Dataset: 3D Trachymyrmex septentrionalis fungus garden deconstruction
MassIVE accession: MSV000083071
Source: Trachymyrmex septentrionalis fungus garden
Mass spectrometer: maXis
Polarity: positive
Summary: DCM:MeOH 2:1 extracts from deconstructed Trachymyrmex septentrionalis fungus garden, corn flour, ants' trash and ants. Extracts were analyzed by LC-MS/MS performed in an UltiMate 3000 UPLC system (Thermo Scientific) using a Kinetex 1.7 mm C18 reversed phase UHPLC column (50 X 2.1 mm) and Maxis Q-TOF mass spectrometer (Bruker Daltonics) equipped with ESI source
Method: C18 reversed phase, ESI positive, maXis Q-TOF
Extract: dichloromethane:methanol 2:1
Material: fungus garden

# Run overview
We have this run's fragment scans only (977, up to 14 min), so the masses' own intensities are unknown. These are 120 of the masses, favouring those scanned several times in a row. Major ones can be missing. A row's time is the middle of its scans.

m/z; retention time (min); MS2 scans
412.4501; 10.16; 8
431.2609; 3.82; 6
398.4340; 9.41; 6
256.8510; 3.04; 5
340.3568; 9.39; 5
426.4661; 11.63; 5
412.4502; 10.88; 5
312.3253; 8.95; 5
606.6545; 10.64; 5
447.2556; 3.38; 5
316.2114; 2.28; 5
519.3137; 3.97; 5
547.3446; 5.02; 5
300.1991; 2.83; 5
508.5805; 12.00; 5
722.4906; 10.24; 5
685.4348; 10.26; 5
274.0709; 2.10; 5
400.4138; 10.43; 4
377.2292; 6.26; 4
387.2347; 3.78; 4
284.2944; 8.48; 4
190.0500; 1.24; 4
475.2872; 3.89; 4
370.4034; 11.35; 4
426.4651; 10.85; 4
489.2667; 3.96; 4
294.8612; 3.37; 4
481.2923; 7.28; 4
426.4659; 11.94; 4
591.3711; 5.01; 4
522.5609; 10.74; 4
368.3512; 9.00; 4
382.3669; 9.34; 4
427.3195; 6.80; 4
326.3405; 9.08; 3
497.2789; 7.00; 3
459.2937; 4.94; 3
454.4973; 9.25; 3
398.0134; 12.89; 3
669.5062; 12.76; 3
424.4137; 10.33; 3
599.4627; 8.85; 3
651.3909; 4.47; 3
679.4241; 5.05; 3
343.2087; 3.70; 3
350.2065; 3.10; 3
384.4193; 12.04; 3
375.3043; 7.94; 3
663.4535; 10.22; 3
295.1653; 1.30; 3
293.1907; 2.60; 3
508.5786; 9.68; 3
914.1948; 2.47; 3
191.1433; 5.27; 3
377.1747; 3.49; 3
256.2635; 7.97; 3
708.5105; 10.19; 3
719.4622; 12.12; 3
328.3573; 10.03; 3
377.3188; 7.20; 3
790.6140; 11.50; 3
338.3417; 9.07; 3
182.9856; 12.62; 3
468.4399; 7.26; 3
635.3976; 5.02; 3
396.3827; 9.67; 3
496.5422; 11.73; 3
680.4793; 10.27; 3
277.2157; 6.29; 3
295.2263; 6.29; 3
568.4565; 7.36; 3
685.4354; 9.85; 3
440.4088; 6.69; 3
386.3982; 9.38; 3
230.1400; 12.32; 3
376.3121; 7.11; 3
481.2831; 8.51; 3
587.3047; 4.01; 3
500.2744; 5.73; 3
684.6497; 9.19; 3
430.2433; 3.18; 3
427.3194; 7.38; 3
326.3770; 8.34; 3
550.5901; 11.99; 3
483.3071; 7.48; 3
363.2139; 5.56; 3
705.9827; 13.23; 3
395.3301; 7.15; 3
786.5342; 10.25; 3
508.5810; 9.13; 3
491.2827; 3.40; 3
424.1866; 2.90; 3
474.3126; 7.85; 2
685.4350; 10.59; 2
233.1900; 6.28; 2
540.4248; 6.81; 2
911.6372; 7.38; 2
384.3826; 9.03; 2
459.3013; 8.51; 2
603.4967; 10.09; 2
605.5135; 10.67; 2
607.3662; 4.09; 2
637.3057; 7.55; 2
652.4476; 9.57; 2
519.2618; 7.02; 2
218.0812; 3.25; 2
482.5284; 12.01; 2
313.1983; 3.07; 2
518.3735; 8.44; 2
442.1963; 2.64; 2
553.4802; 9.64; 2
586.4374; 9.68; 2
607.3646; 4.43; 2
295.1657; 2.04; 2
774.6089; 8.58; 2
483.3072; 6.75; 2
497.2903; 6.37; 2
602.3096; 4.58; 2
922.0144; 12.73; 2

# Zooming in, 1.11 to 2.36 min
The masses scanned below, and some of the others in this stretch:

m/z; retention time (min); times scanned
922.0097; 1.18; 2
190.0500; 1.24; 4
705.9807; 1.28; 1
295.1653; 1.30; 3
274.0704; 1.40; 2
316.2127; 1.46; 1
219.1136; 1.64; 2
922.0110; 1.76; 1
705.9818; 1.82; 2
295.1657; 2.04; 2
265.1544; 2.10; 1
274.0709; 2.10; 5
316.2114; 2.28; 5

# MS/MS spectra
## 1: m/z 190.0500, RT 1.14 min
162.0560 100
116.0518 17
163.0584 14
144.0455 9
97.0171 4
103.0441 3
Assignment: [M+H]+ of C10H7NO3; best candidate, uncertain: Kynurenic acid, O=C(O)c1cc(=O)c2ccccc2[nH]1. A better scan would help confirm this.
Possible structures for C10H7NO3 [M+H]+ (probability): Kynurenic acid, O=C(O)c1cc(=O)c2ccccc2[nH]1, p=60% | 8-hydroxy-2-quinolinecarboxylic acid, O=C(O)c1ccc2cccc(O)c2n1, p=4% | something else, p=36%
Peak formulas, by exact mass: 144.0455 C9H6NO+ | 162.0560 C9H8NO2+

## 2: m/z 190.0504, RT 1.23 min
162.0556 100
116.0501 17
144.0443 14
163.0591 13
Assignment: [M+H]+ of C10H7NO3, probably Kynurenic acid, O=C(O)c1cc(=O)c2ccccc2[nH]1. Likely class: Quinolines and derivatives.
Possible structures for C10H7NO3 [M+H]+ (probability): Kynurenic acid, O=C(O)c1cc(=O)c2ccccc2[nH]1, p=79% | 8-hydroxy-2-quinolinecarboxylic acid, O=C(O)c1ccc2cccc(O)c2n1, p=5% | something else, p=16%
Peak formulas, by exact mass: 116.0501 C8H6N+ | 144.0443 C9H6NO+ | 162.0556 C9H8NO2+

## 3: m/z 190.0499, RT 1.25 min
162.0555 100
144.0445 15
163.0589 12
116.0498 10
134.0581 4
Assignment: [M+H]+ of C10H7NO3, probably Kynurenic acid, O=C(O)c1cc(=O)c2ccccc2[nH]1. Likely class: Quinolines and derivatives.
Possible structures for C10H7NO3 [M+H]+ (probability): Kynurenic acid, O=C(O)c1cc(=O)c2ccccc2[nH]1, p=80% | 8-hydroxy-2-quinolinecarboxylic acid, O=C(O)c1ccc2cccc(O)c2n1, p=5% | something else, p=15%
Peak formulas, by exact mass: 116.0498 C8H6N+ | 144.0445 C9H6NO+ | 162.0555 C9H8NO2+

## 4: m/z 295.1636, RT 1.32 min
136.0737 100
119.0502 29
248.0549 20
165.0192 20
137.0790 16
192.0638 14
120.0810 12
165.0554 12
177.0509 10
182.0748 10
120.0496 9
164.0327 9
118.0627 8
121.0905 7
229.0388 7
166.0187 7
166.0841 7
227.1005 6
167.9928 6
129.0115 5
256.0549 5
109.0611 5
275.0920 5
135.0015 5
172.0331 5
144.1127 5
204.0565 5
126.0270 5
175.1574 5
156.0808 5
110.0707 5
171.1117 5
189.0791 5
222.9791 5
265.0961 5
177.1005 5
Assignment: Ion C15H23N2O4+, likely [M+H]+ of C15H22N2O4; structure open. Likely class: Carboxylic acids and derivatives.
Peak formulas, by exact mass: 109.0611 C2H9N2O3+ | 119.0502 C8H7O+ | 120.0810 C8H10N+ | 156.0808 C11H10N+ | 165.0192 C8H5O4+ | 165.0554 C9H9O3+

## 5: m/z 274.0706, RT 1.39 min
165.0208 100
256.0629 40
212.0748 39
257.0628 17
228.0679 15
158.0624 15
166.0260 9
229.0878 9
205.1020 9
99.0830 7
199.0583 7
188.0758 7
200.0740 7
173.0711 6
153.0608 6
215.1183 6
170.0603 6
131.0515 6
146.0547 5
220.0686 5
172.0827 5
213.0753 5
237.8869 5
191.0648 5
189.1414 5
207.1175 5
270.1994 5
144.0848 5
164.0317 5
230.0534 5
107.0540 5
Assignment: Ion C14H12NO5+, likely [M+H]+ of C14H11NO5; structure open. A better scan would help confirm this.
Peak formulas, by exact mass: 170.0603 C11H8NO+ | 256.0629 C14H10NO4+

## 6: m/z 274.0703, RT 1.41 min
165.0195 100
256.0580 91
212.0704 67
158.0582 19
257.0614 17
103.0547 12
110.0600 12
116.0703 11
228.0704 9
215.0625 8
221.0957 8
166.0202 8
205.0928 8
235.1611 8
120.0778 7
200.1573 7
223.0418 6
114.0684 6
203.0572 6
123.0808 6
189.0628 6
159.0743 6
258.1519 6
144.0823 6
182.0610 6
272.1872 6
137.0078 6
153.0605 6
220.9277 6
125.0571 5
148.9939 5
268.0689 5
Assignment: Ion C14H12NO5+, likely [M+H]+ of C14H11NO5; structure open.
Peak formulas, by exact mass: 103.0547 C8H7+ | 110.0600 C6H8NO+ | 144.0823 C10H10N+ | 165.0195 C8H5O4+ | 182.0610 C12H8NO+ | 212.0704 C13H10NO2+

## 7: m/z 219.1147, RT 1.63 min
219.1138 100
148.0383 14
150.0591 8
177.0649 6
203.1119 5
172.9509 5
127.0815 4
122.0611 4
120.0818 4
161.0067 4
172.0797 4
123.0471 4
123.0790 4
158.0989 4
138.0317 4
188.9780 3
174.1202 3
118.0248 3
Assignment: Small ions: 122.0611 C7H8NO+, 120.0818 C8H10N+. Often a marker: 120.0818 (phenylalanine immonium); isomers are possible.

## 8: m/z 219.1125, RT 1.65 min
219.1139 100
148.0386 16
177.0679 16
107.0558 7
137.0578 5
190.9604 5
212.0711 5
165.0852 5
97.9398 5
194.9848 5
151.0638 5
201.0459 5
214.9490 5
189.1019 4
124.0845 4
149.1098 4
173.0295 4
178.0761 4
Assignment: Ion C12H15N2O2+, likely [M+H]+ of C12H14N2O2; structure open.

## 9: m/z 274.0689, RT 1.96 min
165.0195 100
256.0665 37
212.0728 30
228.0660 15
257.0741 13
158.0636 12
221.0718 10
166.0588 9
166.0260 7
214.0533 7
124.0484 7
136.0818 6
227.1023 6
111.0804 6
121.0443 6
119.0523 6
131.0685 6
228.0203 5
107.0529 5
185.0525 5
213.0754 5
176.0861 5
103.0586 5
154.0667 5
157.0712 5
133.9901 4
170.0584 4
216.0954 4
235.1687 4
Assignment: Tentative composition C14H12NO5+. A better scan would help confirm this.
Possible structures for C14H11NO5 [M+H]+ (probability): 2-(4-amino-2-hydroxybenzoyl)-5-hydroxybenzoic acid, Nc1ccc(C(=O)c2ccc(O)cc2C(=O)O)c(O)c1, p=13% | something else, p=87%
Peak formulas, by exact mass: 154.0667 C11H8N+ | 165.0195 C8H5O4+ | 212.0728 C13H10NO2+ | 228.0660 C13H10NO3+

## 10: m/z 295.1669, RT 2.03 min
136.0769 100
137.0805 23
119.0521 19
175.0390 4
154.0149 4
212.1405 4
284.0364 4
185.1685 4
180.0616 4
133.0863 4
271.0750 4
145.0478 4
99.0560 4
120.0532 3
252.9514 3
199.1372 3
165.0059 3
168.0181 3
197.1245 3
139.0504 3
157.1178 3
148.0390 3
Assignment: [M+H]+ of C15H22N2O4; probably H-Tyr-Leu-OH, CC(C)CC(NC(=O)C(N)Cc1ccc(O)cc1)C(=O)O or a near isomer. Likely class: Carboxylic acids and derivatives.
Possible structures for C15H22N2O4 [M+H]+ (probability): H-Tyr-Leu-OH, CC(C)CC(NC(=O)C(N)Cc1ccc(O)cc1)C(=O)O, p=24% | H-Tyr-Ile-OH, CCC(C)C(NC(=O)C(N)Cc1ccc(O)cc1)C(=O)O, p=10% | something else, p=66%
Peak formulas, by exact mass: 136.0769 C8H10NO+ | 154.0149 C6H4NO4+

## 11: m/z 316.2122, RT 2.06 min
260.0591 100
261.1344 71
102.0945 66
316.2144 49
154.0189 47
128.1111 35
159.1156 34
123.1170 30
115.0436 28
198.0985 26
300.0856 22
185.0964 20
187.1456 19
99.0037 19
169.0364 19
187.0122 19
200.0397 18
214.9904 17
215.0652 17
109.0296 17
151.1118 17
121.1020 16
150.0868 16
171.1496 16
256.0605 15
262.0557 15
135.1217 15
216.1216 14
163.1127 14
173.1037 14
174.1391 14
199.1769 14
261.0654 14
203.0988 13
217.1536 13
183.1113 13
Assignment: Tentative composition C16H30NO5+. A better scan would help confirm this. Much of the strong signal is not assigned to this ion.

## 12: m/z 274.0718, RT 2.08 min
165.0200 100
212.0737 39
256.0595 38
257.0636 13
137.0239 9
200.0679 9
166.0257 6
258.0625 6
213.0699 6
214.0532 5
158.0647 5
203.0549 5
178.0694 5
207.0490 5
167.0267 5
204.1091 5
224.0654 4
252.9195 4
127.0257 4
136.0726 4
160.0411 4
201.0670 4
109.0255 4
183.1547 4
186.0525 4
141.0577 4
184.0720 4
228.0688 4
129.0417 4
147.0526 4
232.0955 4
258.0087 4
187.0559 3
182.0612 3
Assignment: Tentative composition C14H12NO5+. A better scan would help confirm this.

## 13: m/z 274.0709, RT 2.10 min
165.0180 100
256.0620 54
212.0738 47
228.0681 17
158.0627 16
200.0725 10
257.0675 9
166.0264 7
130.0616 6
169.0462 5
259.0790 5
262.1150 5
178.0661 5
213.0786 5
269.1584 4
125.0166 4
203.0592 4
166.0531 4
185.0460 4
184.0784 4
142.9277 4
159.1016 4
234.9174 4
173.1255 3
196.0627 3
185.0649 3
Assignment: Ion C14H12NO5+, likely [M+H]+ of C14H11NO5; structure open.
Peak formulas, by exact mass: 165.0180 C8H5O4+ | 178.0661 C13H8N+ | 200.0725 C12H10NO2+ | 256.0620 C14H10NO4+

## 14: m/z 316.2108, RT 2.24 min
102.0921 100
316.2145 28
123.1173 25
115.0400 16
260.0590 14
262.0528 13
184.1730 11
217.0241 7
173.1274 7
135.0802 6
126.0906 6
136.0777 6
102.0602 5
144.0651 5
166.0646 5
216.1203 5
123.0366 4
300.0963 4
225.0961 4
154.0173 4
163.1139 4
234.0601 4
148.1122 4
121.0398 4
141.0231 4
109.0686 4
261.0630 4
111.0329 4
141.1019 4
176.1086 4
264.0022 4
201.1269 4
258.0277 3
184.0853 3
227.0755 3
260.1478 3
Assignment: [M+H]+ of C16H29NO5; best candidate, uncertain: COC(=O)CCC(=O)OCCN1C(C)(C)CC(O)CC1(C)C.
Possible structures for C16H29NO5 [M+H]+ (probability): COC(=O)CCC(=O)OCCN1C(C)(C)CC(O)CC1(C)C, p=68% | something else, p=32%
Peak formulas, by exact mass: 102.0921 C5H12NO+ | 115.0400 C5H7O3+ | 123.1173 C9H15+ | 135.0802 C9H11O+ | 144.0651 C6H10NO3+ | 316.2145 precursor

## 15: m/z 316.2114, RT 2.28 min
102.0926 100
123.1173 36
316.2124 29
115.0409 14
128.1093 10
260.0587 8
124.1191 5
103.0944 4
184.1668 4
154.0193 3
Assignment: Tentative composition C16H30NO5+. A better scan would help confirm this.
Peak formulas, by exact mass: 102.0926 C5H12NO+ | 123.1173 C9H15+ | 316.2124 precursor

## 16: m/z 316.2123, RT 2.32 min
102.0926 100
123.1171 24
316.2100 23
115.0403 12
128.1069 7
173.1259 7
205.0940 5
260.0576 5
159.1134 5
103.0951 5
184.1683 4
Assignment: Ion C16H30NO5+, likely [M+H]+ of C16H29NO5; structure open.
Possible structures for C16H29NO5 [M+H]+ (probability): COC(=O)CCC(=O)OCCN1C(C)(C)CC(O)CC1(C)C, p=11% | CC1(C)CC(OC(=O)CCCC(=O)O)CC(C)(C)N1CCO (in silico), p=3% | COC(=O)CCC(=O)OC1CC(C)(C)N(CCO)C(C)(C)C1 (in silico), p=3% | something else, p=83%
Peak formulas, by exact mass: 102.0926 C5H12NO+ | 115.0403 C5H7O3+ | 123.1171 C9H15+ | 128.1069 C7H14NO+ | 316.2100 precursor

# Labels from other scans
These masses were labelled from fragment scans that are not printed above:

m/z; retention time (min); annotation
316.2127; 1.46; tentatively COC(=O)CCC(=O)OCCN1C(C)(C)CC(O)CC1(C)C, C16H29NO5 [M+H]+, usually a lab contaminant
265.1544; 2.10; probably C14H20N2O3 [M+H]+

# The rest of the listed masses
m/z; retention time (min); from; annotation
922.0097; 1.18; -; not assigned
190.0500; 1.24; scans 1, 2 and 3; likely Kynurenic acid, C10H7NO3 [M+H]+
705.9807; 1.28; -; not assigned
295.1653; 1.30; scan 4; probably C15H22N2O4 [M+H]+
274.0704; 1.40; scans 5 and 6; probably C14H11NO5 [M+H]+
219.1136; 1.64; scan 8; probably C12H14N2O2 [M+H]+
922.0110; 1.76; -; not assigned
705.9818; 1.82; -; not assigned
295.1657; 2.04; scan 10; likely H-Tyr-Leu-OH or an isomer, C15H22N2O4 [M+H]+
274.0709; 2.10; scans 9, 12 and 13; probably C14H11NO5 [M+H]+
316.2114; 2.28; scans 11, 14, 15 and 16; tentatively COC(=O)CCC(=O)OCCN1C(C)(C)CC(O)CC1(C)C, C16H29NO5 [M+H]+, usually a lab contaminant